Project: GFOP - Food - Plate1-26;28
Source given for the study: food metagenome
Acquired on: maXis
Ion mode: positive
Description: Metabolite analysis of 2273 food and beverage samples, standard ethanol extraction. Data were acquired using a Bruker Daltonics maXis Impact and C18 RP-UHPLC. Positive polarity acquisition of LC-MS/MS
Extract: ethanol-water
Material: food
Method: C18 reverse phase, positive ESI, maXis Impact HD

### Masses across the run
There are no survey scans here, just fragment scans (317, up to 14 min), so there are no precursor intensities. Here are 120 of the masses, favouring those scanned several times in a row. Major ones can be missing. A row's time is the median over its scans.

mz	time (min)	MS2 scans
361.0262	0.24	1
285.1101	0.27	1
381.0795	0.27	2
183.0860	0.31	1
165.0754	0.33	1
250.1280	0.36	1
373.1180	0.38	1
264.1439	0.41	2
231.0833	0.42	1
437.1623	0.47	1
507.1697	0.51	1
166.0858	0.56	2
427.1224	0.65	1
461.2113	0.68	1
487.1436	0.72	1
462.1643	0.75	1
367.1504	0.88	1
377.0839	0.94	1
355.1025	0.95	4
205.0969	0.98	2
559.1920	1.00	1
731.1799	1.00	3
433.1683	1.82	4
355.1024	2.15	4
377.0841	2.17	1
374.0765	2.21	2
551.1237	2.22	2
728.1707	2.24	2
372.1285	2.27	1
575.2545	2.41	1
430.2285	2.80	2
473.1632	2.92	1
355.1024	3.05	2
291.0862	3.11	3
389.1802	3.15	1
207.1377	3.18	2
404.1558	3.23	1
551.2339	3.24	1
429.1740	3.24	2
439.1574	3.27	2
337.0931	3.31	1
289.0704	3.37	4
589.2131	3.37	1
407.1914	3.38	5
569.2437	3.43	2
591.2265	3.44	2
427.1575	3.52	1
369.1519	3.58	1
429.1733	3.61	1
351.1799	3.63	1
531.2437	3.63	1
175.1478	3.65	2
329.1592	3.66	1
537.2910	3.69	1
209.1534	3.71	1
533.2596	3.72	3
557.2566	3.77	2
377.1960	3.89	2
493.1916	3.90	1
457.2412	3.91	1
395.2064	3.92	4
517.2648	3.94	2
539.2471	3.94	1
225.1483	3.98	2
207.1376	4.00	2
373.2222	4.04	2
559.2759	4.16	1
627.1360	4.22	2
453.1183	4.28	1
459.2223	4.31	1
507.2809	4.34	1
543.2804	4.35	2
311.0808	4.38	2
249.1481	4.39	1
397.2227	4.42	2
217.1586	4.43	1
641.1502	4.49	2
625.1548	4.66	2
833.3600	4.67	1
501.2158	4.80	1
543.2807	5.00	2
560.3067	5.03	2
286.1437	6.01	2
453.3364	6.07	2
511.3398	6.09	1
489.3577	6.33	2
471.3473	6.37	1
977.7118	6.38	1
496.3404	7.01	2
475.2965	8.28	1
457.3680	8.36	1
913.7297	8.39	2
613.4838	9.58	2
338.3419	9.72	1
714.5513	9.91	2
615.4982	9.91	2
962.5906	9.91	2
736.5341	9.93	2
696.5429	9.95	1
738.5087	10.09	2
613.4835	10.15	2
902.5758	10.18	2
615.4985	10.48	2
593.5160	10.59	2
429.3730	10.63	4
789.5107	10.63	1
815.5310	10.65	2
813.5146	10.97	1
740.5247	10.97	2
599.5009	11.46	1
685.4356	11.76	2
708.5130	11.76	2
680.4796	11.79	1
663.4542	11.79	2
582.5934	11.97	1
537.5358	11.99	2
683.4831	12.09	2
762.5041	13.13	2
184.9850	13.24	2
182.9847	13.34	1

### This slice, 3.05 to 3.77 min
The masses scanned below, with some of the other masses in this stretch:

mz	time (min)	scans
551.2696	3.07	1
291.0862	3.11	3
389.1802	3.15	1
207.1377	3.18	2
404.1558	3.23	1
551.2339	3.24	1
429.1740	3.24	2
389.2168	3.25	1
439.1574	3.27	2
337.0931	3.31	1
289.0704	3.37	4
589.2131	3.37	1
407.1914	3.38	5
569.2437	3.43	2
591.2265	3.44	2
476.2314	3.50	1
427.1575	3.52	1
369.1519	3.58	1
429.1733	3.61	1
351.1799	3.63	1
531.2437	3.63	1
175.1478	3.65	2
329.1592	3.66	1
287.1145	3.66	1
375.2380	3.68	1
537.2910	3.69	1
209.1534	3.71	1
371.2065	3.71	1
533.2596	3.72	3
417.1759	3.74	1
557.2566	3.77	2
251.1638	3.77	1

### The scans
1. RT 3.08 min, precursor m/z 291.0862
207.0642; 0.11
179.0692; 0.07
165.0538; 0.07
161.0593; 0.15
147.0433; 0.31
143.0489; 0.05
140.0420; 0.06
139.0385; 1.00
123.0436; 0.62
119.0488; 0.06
[M+H]+ of epicatechin (C15H14O6); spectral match. c1(O)ccc(C2Oc3cc(O)cc(O)c3CC2O)cc1O The spectrum does not separate it from 3`,4,4`,5,7-Pentahydroxyflavan (Oc1cc(O)c2c(c1)OC(c1ccc(O)c(O)c1)CC2O). Belongs to Phenylpropanoids and polyketides / Flavonoids.
Peaks:
  m/z 119.0488 C8H7O+
  m/z 123.0436 C7H7O2+
  m/z 139.0385 C7H7O3+
  m/z 143.0489 C10H7O+
  m/z 147.0433 C9H7O2+
  m/z 161.0593 C10H9O2+
  m/z 165.0538 C9H9O3+
  m/z 179.0692 C10H11O3+
  m/z 207.0642 C11H11O4+ (C4H4O2 lost)

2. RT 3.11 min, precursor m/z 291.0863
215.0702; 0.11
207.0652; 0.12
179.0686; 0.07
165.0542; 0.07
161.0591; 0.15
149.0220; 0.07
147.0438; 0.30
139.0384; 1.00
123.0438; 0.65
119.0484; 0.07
Putatively epicatechin (C15H14O6, [M+H]+): Oc1cc(O)c2c(c1)OC(c1ccc(O)c(O)c1)C(O)C2 The isomer 3`,4,4`,5,7-Pentahydroxyflavan (Oc1cc(O)c2c(c1)OC(c1ccc(O)c(O)c1)CC2O) fits about as well. Class: Phenylpropanoids and polyketides / Flavonoids.
Peaks:
  m/z 119.0484 C8H7O+
  m/z 123.0438 C7H7O2+
  m/z 139.0384 C7H7O3+
  m/z 147.0438 C9H7O2+
  m/z 161.0591 C10H9O2+
  m/z 165.0542 C9H9O3+
  m/z 207.0652 C11H11O4+ (C4H4O2 lost)

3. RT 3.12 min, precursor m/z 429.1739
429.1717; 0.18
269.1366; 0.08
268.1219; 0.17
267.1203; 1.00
Ion C18H30NaO10+, likely [M+Na]+ of C18H30O10; structure open. Class: Fatty Acyls.
Peaks:
  m/z 267.1203 C12H20NaO5+
  m/z 429.1717 precursor

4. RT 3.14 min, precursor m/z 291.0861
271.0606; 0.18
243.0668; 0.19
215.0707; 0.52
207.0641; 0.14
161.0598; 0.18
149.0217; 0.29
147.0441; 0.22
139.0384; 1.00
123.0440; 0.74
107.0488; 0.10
Formula C15H14O6, ion [M+H]+. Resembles epicatechin (Oc1cc(O)c2c(c1)OC(c1ccc(O)c(O)c1)C(O)C2) but not peak for peak; possibly an isomer. The spectrum does not separate it from 3`,4,4`,5,7-Pentahydroxyflavan (Oc1cc(O)c2c(c1)OC(c1ccc(O)c(O)c1)CC2O). (Phenylpropanoids and polyketides > Flavonoids).
Peaks:
  m/z 123.0440 C7H7O2+
  m/z 139.0384 C7H7O3+
  m/z 147.0441 C9H7O2+
  m/z 161.0598 C10H9O2+
  m/z 207.0641 C11H11O4+ (C4H4O2 lost)

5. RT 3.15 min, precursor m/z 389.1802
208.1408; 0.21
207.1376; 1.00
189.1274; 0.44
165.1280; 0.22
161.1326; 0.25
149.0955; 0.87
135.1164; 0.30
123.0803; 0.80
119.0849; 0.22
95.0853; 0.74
Ion formula probably C18H29O9+.
Peaks:
  m/z 95.0853 C7H11+
  m/z 119.0849 C9H11+
  m/z 123.0803 C8H11O+
  m/z 135.1164 C10H15+
  m/z 149.0955 C10H13O+
  m/z 161.1326 C12H17+
  m/z 189.1274 C13H17O+
  m/z 207.1376 C13H19O2+

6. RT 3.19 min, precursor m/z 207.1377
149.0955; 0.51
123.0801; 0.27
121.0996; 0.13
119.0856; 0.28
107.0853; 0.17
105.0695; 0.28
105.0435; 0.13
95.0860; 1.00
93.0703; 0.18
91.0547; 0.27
Composition C13H19O2+; not identified further.
Peaks:
  m/z 91.0547 C7H7+
  m/z 93.0703 C7H9+
  m/z 95.0860 C7H11+
  m/z 105.0695 C8H9+
  m/z 107.0853 C8H11+
  m/z 119.0856 C9H11+ (C4H8O2 lost)
  m/z 123.0801 C8H11O+ (C5H8O lost)
  m/z 149.0955 C10H13O+ (C3H6O lost)

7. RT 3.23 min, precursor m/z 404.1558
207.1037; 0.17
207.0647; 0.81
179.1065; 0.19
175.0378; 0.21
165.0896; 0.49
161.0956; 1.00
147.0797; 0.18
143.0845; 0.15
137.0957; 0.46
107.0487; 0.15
Tentatively Sinapic acid O-glucoside, COc1cc(C=CC(=O)O)cc(OC)c1OC1OC(CO)C(O)C(O)C1O or a related isomer (C17H22O10, [M+NH4]+). This scan alone may not settle the call.
Peaks:
  m/z 107.0487 C7H7O+
  m/z 137.0957 C9H13O+
  m/z 143.0845 C11H11+
  m/z 147.0797 C10H11O+
  m/z 161.0956 C11H13O+
  m/z 175.0378 C10H7O3+
  m/z 179.1065 C11H15O2+
  m/z 207.0647 C11H11O4+
  m/z 207.1037 C15H13N+•
Ranked candidates for C17H22O10 [M+NH4]+:
  Sinapic acid O-glucoside, COc1cc(C=CC(=O)O)cc(OC)c1OC1OC(CO)C(O)C(O)C1O: 35%
  Sinapoylhexoside, COc1cc(C=CC(=O)OC2OC(CO)C(O)C(O)C2O)cc(OC)c1O: 32%
  something else: 33%

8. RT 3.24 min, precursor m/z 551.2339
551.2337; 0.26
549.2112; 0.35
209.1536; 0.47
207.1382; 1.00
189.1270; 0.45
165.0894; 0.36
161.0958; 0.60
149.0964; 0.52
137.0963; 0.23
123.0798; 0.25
Ion formula probably C24H39O14+.
Peaks:
  m/z 123.0798 C8H11O+
  m/z 137.0963 C9H13O+
  m/z 149.0964 C10H13O+
  m/z 161.0958 C11H13O+
  m/z 189.1270 C13H17O+
  m/z 207.1382 C13H19O2+
  m/z 209.1536 C13H21O2+
  m/z 551.2337 precursor

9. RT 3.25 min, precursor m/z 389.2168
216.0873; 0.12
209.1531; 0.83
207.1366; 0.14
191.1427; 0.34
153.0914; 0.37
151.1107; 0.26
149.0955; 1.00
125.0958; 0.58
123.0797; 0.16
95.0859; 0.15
Ion C19H33O8+, likely [M+H]+ of C19H32O8; structure open. Class: Fatty Acyls.
Peaks:
  m/z 95.0859 C7H11+
  m/z 123.0797 C8H11O+
  m/z 125.0958 C8H13O+
  m/z 149.0955 C10H13O+
  m/z 151.1107 C10H15O+
  m/z 153.0914 C9H13O2+
  m/z 191.1427 C13H19O+
  m/z 207.1366 C13H19O2+
  m/z 209.1531 C13H21O2+

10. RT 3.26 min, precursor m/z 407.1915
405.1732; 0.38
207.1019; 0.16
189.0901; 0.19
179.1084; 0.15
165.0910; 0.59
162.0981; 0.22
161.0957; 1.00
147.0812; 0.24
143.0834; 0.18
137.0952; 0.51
Ion C18H31O10+, likely [M+H]+ of C18H30O10; structure open.
Peaks:
  m/z 137.0952 C9H13O+
  m/z 161.0957 C11H13O+
  m/z 165.0910 C10H13O2+
  m/z 189.0901 C12H13O2+
  m/z 207.1019 C12H15O3+
Ranked candidates for C18H30O10 [M+H]+:
  CC(=CC=CCC(C)C(O)CC(=O)O)C(=O)OCC(O)C(O)C(O)C(O)CO: 48%
  something else: 52%

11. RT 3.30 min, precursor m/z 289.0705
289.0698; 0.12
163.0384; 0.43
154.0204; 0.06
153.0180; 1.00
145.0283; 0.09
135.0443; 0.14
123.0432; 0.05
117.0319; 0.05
[M+H]+ of Eriodictyol (C15H12O6); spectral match. O=C1CC(c2ccc(O)c(O)c2)Oc2cc(O)cc(O)c21 Alternative with the same formula: O=C1c2cc(O)cc(O)c2OCC1c1ccc(O)c(O)c1. (Phenylpropanoids and polyketides > Flavonoids).
Peaks:
  m/z 123.0432 C7H7O2+
  m/z 135.0443 C8H7O2+
  m/z 145.0283 C9H5O2+
  m/z 153.0180 C7H5O4+
  m/z 163.0384 C9H7O3+
  m/z 289.0698 precursor

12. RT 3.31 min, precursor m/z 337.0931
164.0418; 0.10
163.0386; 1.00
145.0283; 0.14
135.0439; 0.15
Ion C16H17O8+, likely [M+H]+ of C16H16O8; structure open. Class: Cinnamic acids and derivatives.
Peaks:
  m/z 135.0439 C8H7O2+
  m/z 145.0283 C9H5O2+
  m/z 163.0386 C9H7O3+
Ranked candidates for C16H16O8 [M+H]+:
  Dactylifric acid, O=C(C=Cc1ccc(O)c(O)c1)OC1C=C(C(=O)O)CC(O)C1O: 14%
  3-Caffeoylquinic acid lactone, O=C(C=Cc1ccc(O)c(O)c1)OC1CC2(O)CC(OC2=O)C1O: 9%
  4-o-caffeoylshikimic acid, O=C(C=Cc1ccc(O)c(O)c1)OC1C(O)C=C(C(=O)O)CC1O: 7%
  O=C(C=Cc1ccc(O)c(O)c1)OC12CC(O)C(O)C(C1)OC2=O: 5%
  something else: 65%

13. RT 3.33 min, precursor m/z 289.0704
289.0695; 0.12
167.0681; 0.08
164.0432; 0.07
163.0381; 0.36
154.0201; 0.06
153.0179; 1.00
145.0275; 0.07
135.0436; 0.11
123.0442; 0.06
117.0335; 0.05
Eriodictyol, C15H12O6, [M+H]+, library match (level 2). SMILES O=C1CC(c2ccc(O)c(O)c2)Oc2cc(O)cc(O)c21 Could also be O=C1c2cc(O)cc(O)c2OCC1c1ccc(O)c(O)c1. Class: Phenylpropanoids and polyketides > Flavonoids.
Peaks:
  m/z 117.0335 C8H5O+
  m/z 123.0442 C7H7O2+
  m/z 135.0436 C8H7O2+
  m/z 145.0275 C9H5O2+
  m/z 153.0179 C7H5O4+
  m/z 163.0381 C9H7O3+
  m/z 289.0695 precursor

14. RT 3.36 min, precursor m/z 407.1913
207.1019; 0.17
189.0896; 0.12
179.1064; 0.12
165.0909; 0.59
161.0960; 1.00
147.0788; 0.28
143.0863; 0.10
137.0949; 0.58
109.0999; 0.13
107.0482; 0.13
Ion C18H31O10+, likely [M+H]+ of C18H30O10; structure open.
Peaks:
  m/z 107.0482 C7H7O+
  m/z 137.0949 C9H13O+
  m/z 161.0960 C11H13O+
  m/z 165.0909 C10H13O2+
  m/z 179.1064 C11H15O2+
  m/z 207.1019 C12H15O3+
Ranked candidates for C18H30O10 [M+H]+:
  CC(=CC=CCC(C)C(O)CC(=O)O)C(=O)OCC(O)C(O)C(O)C(O)CO: 48%
  something else: 52%

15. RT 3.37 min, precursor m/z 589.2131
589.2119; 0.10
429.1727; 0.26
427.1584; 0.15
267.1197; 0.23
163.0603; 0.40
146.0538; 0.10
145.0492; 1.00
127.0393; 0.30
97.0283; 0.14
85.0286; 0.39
Losses from the precursor: C6H10O5 to 427.1584. Small ions: 127.0393 C6H7O3+, 97.0283 C5H5O2+, 85.0286 C4H5O2+.

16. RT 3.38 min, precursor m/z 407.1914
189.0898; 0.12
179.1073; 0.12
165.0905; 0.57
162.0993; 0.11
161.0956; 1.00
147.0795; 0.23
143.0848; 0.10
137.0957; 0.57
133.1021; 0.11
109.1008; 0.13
Ion C18H31O10+, likely [M+H]+ of C18H30O10; structure open.
Peaks:
  m/z 109.1008 C8H13+
  m/z 137.0957 C9H13O+
  m/z 143.0848 C11H11+
  m/z 147.0795 C10H11O+
  m/z 161.0956 C11H13O+
  m/z 165.0905 C10H13O2+
  m/z 189.0898 C12H13O2+
Ranked candidates for C18H30O10 [M+H]+:
  CC(=CC=CCC(C)C(O)CC(=O)O)C(=O)OCC(O)C(O)C(O)C(O)CO: 48%
  something else: 52%

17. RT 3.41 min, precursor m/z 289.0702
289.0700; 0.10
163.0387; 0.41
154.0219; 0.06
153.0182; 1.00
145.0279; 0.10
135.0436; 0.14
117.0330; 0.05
[M+H]+, C15H12O6, O=C1CC(c2ccc(O)c(O)c2)Oc2cc(O)cc(O)c21, Eriodictyol [level 2] Alternative with the same formula: O=C1c2cc(O)cc(O)c2OCC1c1ccc(O)c(O)c1. Class: Phenylpropanoids and polyketides > Flavonoids.
Peaks:
  m/z 117.0330 C8H5O+
  m/z 135.0436 C8H7O2+
  m/z 145.0279 C9H5O2+
  m/z 153.0182 C7H5O4+
  m/z 163.0387 C9H7O3+
  m/z 289.0700 precursor

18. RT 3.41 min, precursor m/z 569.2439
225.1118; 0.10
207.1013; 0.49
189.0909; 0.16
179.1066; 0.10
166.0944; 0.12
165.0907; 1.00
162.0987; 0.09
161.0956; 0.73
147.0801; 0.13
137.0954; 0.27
Composition C24H41O15+; not identified further.
Peaks:
  m/z 137.0954 C9H13O+
  m/z 147.0801 C10H11O+
  m/z 161.0956 C11H13O+
  m/z 165.0907 C10H13O2+
  m/z 179.1066 C11H15O2+
  m/z 189.0909 C12H13O2+
  m/z 207.1013 C12H15O3+
  m/z 225.1118 C12H17O4+

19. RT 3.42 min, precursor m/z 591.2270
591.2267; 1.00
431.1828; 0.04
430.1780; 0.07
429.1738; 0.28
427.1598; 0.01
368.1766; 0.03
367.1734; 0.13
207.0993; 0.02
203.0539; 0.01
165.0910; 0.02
Ion C24H40NaO15+, likely [M+Na]+ of C24H40O15; structure open.
Peaks:
  m/z 165.0910 C10H13O2+
  m/z 203.0539 C8H11O6+
  m/z 207.0993 C10H16NaO3+
  m/z 591.2267 precursor

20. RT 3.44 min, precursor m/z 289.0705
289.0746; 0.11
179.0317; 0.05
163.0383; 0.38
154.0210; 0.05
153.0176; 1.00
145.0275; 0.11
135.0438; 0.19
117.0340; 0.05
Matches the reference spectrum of Eriodictyol. Formula C15H12O6, ion [M+H]+, structure C1(c2ccc(O)c(O)c2)CC(=O)c2c(O)cc(O)cc2O1. Ambiguous: O=C1c2cc(O)cc(O)c2OCC1c1ccc(O)c(O)c1 fits too. (Phenylpropanoids and polyketides / Flavonoids).
Peaks:
  m/z 117.0340 C8H5O+
  m/z 135.0438 C8H7O2+
  m/z 145.0275 C9H5O2+
  m/z 153.0176 C7H5O4+
  m/z 163.0383 C9H7O3+

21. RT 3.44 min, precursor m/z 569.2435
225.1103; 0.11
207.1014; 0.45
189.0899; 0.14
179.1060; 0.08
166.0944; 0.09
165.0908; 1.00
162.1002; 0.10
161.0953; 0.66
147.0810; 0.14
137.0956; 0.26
Elutes with scan 19, and the two masses fit one molecule, C24H40O15, as [M+Na]+ there and [M+H]+ here. The ion is then C24H41O15+.
Peaks:
  m/z 137.0956 C9H13O+
  m/z 147.0810 C10H11O+
  m/z 161.0953 C11H13O+
  m/z 165.0908 C10H13O2+
  m/z 179.1060 C11H15O2+
  m/z 189.0899 C12H13O2+
  m/z 207.1014 C12H15O3+

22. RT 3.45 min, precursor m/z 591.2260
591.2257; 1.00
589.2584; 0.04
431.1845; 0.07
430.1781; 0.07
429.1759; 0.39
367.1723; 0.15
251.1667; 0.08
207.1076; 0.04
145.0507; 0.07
Ion C24H40NaO15+, likely [M+Na]+ of C24H40O15; structure open.
Peaks:
  m/z 367.1723 C17H28NaO7+
  m/z 429.1759 C20H29O10+
  m/z 591.2257 precursor

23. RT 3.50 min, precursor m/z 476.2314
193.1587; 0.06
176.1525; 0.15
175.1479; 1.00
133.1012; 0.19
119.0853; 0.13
Small ions: 133.1012 C10H13+, 119.0853 C9H11+.

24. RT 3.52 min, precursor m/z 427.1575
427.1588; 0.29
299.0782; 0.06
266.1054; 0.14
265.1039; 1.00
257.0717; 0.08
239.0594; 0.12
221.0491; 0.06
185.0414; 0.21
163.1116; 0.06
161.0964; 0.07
Ion C18H28NaO10+, likely [M+Na]+ of C18H28O10; structure open.
Peaks:
  m/z 161.0964 C11H13O+
  m/z 163.1116 C11H15O+
  m/z 185.0414 C6H10NaO5+
  m/z 265.1039 C12H18NaO5+
  m/z 427.1588 precursor
Ranked candidates for C18H28O10 [M+Na]+:
  CC(=CC=CCC(C)C(O)CC(=O)O)C(=O)OC1OC(CO)C(O)C(O)C1O: 10%
  something else: 90%

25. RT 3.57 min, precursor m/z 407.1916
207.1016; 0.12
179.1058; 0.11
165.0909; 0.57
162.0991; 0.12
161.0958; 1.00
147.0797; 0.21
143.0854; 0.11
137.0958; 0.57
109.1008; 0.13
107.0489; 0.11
Ion C18H31O10+, likely [M+H]+ of C18H30O10; structure open.
Peaks:
  m/z 107.0489 C7H7O+
  m/z 109.1008 C8H13+
  m/z 137.0958 C9H13O+
  m/z 143.0854 C11H11+
  m/z 147.0797 C10H11O+
  m/z 161.0958 C11H13O+
  m/z 165.0909 C10H13O2+
  m/z 179.1058 C11H15O2+
  m/z 207.1016 C12H15O3+
Ranked candidates for C18H30O10 [M+H]+:
  CC(=CC=CCC(C)C(O)CC(=O)O)C(=O)OCC(O)C(O)C(O)C(O)CO: 48%
  something else: 52%

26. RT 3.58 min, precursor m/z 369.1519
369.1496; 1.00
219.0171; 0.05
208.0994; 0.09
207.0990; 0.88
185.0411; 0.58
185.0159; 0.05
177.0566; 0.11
Ion C16H26NaO8+, likely [M+Na]+ of C16H26O8; structure open.
Peaks:
  m/z 185.0411 C6H10NaO5+
  m/z 207.0990 C10H16NaO3+
  m/z 369.1496 precursor

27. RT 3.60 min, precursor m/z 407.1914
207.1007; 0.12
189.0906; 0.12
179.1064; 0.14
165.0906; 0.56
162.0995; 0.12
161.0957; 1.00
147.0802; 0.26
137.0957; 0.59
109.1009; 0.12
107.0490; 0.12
Ion C18H31O10+, likely [M+H]+ of C18H30O10; structure open.
Peaks:
  m/z 107.0490 C7H7O+
  m/z 109.1009 C8H13+
  m/z 137.0957 C9H13O+
  m/z 147.0802 C10H11O+
  m/z 161.0957 C11H13O+
  m/z 165.0906 C10H13O2+
  m/z 179.1064 C11H15O2+
  m/z 189.0906 C12H13O2+
  m/z 207.1007 C12H15O3+
Ranked candidates for C18H30O10 [M+H]+:
  CC(=CC=CCC(C)C(O)CC(=O)O)C(=O)OCC(O)C(O)C(O)C(O)CO: 48%
  something else: 52%

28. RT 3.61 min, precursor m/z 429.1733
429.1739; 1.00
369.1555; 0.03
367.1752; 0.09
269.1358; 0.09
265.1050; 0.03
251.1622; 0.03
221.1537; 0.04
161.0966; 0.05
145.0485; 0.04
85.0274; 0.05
Ion C18H30NaO10+, likely [M+Na]+ of C18H30O10; structure open. This scan alone may not settle the call.
Peaks:
  m/z 85.0274 C4H5O2+
  m/z 145.0485 C6H9O4+
  m/z 161.0966 C11H13O+
  m/z 221.1537 C14H21O2+
  m/z 251.1622 C13H24NaO3+
  m/z 265.1050 C12H18NaO5+
  m/z 269.1358 C12H22NaO5+
  m/z 369.1555 C18H25O8+
  m/z 429.1739 precursor

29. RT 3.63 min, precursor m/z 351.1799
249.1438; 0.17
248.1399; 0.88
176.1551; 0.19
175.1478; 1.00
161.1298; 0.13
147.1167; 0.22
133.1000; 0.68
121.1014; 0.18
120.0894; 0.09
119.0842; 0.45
Ion C19H27O6+, likely [M+H]+ of C19H26O6; structure open.
Peaks:
  m/z 121.1014 C9H13+
  m/z 133.1000 C10H13+
  m/z 147.1167 C11H15+
  m/z 175.1478 C13H19+
  m/z 176.1551 C13H20+•
  m/z 248.1399 C15H20O3+•

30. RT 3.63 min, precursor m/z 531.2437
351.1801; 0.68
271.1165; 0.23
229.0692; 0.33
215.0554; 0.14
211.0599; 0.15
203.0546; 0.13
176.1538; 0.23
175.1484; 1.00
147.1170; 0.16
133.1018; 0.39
Ion formula probably C25H39O12+.
Peaks:
  m/z 133.1018 C10H13+
  m/z 147.1170 C11H15+
  m/z 175.1484 C13H19+
  m/z 203.0546 C8H11O6+
  m/z 211.0599 C10H11O5+
  m/z 215.0554 C9H11O6+
  m/z 229.0692 C10H13O6+
  m/z 271.1165 C13H19O6+
  m/z 351.1801 C19H27O6+

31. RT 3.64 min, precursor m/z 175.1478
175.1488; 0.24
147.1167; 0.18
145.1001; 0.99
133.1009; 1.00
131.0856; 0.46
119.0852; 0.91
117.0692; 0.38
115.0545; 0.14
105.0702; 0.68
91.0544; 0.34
Composition C13H19+; not identified further.
Peaks:
  m/z 91.0544 C7H7+ (C6H12 lost)
  m/z 105.0702 C8H9+ (C5H10 lost)
  m/z 117.0692 C9H9+ (C4H10 lost)
  m/z 119.0852 C9H11+ (C4H8 lost)
  m/z 131.0856 C10H11+ (C3H8 lost)
  m/z 133.1009 C10H13+ (C3H6 lost)
  m/z 145.1001 C11H13+ (C2H6 lost)
  m/z 147.1167 C11H15+ (C2H4 lost)
  m/z 175.1488 precursor

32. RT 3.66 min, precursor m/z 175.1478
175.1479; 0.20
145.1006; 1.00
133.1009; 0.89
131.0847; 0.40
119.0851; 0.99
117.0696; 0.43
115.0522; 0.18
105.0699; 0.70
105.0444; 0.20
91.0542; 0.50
Composition C13H19+; not identified further.
Peaks:
  m/z 91.0542 C7H7+ (C6H12 lost)
  m/z 105.0699 C8H9+ (C5H10 lost)
  m/z 117.0696 C9H9+ (C4H10 lost)
  m/z 119.0851 C9H11+ (C4H8 lost)
  m/z 131.0847 C10H11+ (C3H8 lost)
  m/z 133.1009 C10H13+ (C3H6 lost)
  m/z 145.1006 C11H13+ (C2H6 lost)
  m/z 175.1479 precursor

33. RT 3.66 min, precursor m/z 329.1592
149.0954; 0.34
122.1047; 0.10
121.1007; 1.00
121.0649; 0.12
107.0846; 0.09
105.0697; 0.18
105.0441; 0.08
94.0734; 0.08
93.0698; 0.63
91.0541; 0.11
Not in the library, but it fragments like [(2S,3R,4S,5S,6R)-3,4,5-trihydroxy-6-(hydroxymethyl)oxan-2-yl] (2E,6E)-8-hydroxy-2,6-dimethylocta-2,6-dienoate (CC(=CCO)CCC=C(C)C(=O)OC1OC(CO)C(O)C(O)C1O) offset by -18.0106 = -H2O. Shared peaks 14, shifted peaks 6. Ion formula C16H25O7+. Likely change: water lost: an anhydro form, or an in-source dehydration ion of the same compound. Treat the relationship as a lead only.
Peaks:
  m/z 91.0541 C7H7+
  m/z 93.0698 C7H9+
  m/z 105.0697 C8H9+
  m/z 107.0846 C8H11+
  m/z 121.1007 C9H13+
  m/z 149.0954 C10H13O+

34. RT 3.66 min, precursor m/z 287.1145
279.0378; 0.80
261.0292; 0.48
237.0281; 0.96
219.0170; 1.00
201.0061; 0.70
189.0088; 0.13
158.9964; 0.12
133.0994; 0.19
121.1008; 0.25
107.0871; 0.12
Small ions: 121.1008 C9H13+.

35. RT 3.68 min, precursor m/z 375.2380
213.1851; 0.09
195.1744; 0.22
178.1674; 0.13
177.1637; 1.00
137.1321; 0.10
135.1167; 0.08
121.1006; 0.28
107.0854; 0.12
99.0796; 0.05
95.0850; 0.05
Tentatively Tsangane L 3-glucoside, CC1=C(CCC(C)O)C(C)(C)CC(OC2OC(CO)C(O)C(O)C2O)C1 or a related isomer (C19H34O7, [M+H]+). Class: Prenol lipids.
Peaks:
  m/z 95.0850 C7H11+
  m/z 99.0796 C6H11O+
  m/z 107.0854 C8H11+
  m/z 121.1006 C9H13+
  m/z 135.1167 C10H15+
  m/z 137.1321 C10H17+
  m/z 177.1637 C13H21+
  m/z 195.1744 C13H23O+
  m/z 213.1851 C13H25O2+
Ranked candidates for C19H34O7 [M+H]+:
  Tsangane L 3-glucoside, CC1=C(CCC(C)O)C(C)(C)CC(OC2OC(CO)C(O)C(O)C2O)C1: 34%
  CC1=C(CCC(C)OC2OC(CO)C(O)C(O)C2O)C(C)(C)CC(O)C1: 12%
  something else: 54%

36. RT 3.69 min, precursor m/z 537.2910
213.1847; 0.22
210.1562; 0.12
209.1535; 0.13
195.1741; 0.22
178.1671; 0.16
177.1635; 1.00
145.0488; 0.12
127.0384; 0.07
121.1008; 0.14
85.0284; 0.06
Composition C25H45O12+; not identified further.
Peaks:
  m/z 85.0284 C4H5O2+
  m/z 121.1008 C9H13+
  m/z 127.0384 C6H7O3+
  m/z 145.0488 C6H9O4+
  m/z 177.1635 C13H21+
  m/z 195.1741 C13H23O+
  m/z 209.1535 C13H21O2+
  m/z 213.1847 C13H25O2+

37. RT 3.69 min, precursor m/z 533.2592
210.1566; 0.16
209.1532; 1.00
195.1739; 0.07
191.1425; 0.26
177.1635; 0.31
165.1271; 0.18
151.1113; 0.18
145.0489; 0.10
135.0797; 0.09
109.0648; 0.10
Composition C25H41O12+; not identified further. Class: Fatty Acyls.
Peaks:
  m/z 109.0648 C7H9O+
  m/z 135.0797 C9H11O+
  m/z 145.0489 C6H9O4+
  m/z 151.1113 C10H15O+
  m/z 165.1271 C11H17O+
  m/z 177.1635 C13H21+
  m/z 191.1425 C13H19O+
  m/z 195.1739 C13H23O+
  m/z 209.1532 C13H21O2+

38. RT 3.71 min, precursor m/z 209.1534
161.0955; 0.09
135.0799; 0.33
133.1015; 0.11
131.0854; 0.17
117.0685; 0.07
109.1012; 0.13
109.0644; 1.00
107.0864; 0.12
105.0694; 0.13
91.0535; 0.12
Composition C13H21O2+; not identified further. May be an in-source fragment.
Peaks:
  m/z 91.0535 C7H7+
  m/z 105.0694 C8H9+
  m/z 109.0644 C7H9O+
  m/z 109.1012 C8H13+
  m/z 131.0854 C10H11+
  m/z 133.1015 C10H13+ (C3H8O2 lost)
  m/z 135.0799 C9H11O+ (C4H10O lost)
  m/z 161.0955 C11H13O+

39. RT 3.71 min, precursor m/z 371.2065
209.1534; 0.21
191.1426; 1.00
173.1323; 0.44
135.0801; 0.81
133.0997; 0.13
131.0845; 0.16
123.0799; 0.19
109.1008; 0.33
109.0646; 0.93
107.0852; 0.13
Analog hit: 2-Cyclohexen-1-one, 3-[3-(beta-D-glucopyranosyloxy)butyl]-2,4,4-trimethyl- | CC(CC=C1C(C)C(=O)CCC1(C)C)OC1OC(CO)C(O)C(O)C1O | [M+H]+ | delta -2.0157 | -H2. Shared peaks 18, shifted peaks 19. Ion C19H31O7+, neutral C19H30O7. The formula is firmer than the structure.
Peaks:
  m/z 107.0852 C8H11+
  m/z 109.0646 C7H9O+
  m/z 109.1008 C8H13+
  m/z 123.0799 C8H11O+
  m/z 131.0845 C10H11+
  m/z 135.0801 C9H11O+
  m/z 173.1323 C13H17+
  m/z 191.1426 C13H19O+
  m/z 209.1534 C13H21O2+

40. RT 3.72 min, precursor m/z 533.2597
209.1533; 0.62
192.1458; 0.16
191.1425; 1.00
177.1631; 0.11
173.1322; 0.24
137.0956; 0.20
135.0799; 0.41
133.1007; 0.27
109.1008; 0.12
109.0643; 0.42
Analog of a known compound (CC1=C(C=CC(C)OC2OC(CO)C(O)C(O)C2OC2OCC(O)(CO)C2O)C(C)(C)CC(=O)C1); mass difference +30.0106, +CH2O. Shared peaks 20, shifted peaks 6. Formula C25H40O12, [M+H]+. The formula is firmer than the structure.
Peaks:
  m/z 109.0643 C7H9O+
  m/z 109.1008 C8H13+
  m/z 133.1007 C10H13+
  m/z 135.0799 C9H11O+
  m/z 137.0956 C9H13O+
  m/z 173.1322 C13H17+
  m/z 191.1425 C13H19O+
  m/z 209.1533 C13H21O2+

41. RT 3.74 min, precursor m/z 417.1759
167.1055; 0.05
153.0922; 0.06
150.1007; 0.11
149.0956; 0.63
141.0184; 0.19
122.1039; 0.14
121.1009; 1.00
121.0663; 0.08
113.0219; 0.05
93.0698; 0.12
Composition C19H29O10+; not identified further.
Peaks:
  m/z 93.0698 C7H9+
  m/z 121.1009 C9H13+
  m/z 141.0184 C6H5O4+
  m/z 149.0956 C10H13O+
  m/z 167.1055 C10H15O2+

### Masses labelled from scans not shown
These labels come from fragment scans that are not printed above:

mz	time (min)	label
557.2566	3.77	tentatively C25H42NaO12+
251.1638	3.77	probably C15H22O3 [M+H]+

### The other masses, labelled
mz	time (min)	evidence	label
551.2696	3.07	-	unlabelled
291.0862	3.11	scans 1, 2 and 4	putatively epicatechin or an isomer, C15H14O6 [M+H]+
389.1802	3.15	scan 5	tentatively C18H29O9+
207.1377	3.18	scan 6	C13H19O2+
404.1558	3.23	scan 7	tentatively Sinapic acid O-glucoside or an isomer, C17H22O10 [M+NH4]+
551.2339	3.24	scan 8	tentatively C24H39O14+
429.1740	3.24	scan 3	probably C18H30O10 [M+Na]+
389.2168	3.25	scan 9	probably C19H32O8 [M+H]+
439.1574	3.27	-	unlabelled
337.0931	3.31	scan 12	probably C16H16O8 [M+H]+
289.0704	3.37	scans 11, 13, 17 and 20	putatively Eriodictyol or an isomer, C15H12O6 [M+H]+
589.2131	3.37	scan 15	unlabelled
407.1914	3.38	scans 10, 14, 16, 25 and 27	probably C18H30O10 [M+H]+
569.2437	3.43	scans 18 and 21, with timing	probably [M+H]+ of the molecule that gives 591.2265 (C24H40O15)
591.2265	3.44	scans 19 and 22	probably C24H40O15 [M+Na]+
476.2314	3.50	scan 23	unlabelled
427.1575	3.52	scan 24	probably C18H28O10 [M+Na]+
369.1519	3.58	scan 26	probably C16H26O8 [M+Na]+
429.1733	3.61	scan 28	probably C18H30O10 [M+Na]+
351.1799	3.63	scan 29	probably C19H26O6 [M+H]+
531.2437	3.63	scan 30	tentatively C25H39O12+
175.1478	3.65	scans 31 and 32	C13H19+
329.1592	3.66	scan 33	C16H25O7+
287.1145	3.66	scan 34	unlabelled
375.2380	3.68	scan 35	tentatively Tsangane L 3-glucoside or an isomer, C19H34O7 [M+H]+
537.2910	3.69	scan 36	C25H45O12+
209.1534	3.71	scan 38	C13H21O2+
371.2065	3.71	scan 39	probably C19H30O7 [M+H]+
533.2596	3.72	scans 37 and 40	probably C25H40O12 [M+H]+
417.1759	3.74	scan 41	C19H29O10+

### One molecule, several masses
- At 3.44 min, 2 masses probably come from one molecule, C24H40O15: 591.2265 [M+Na]+ and 569.2437 [M+H]+.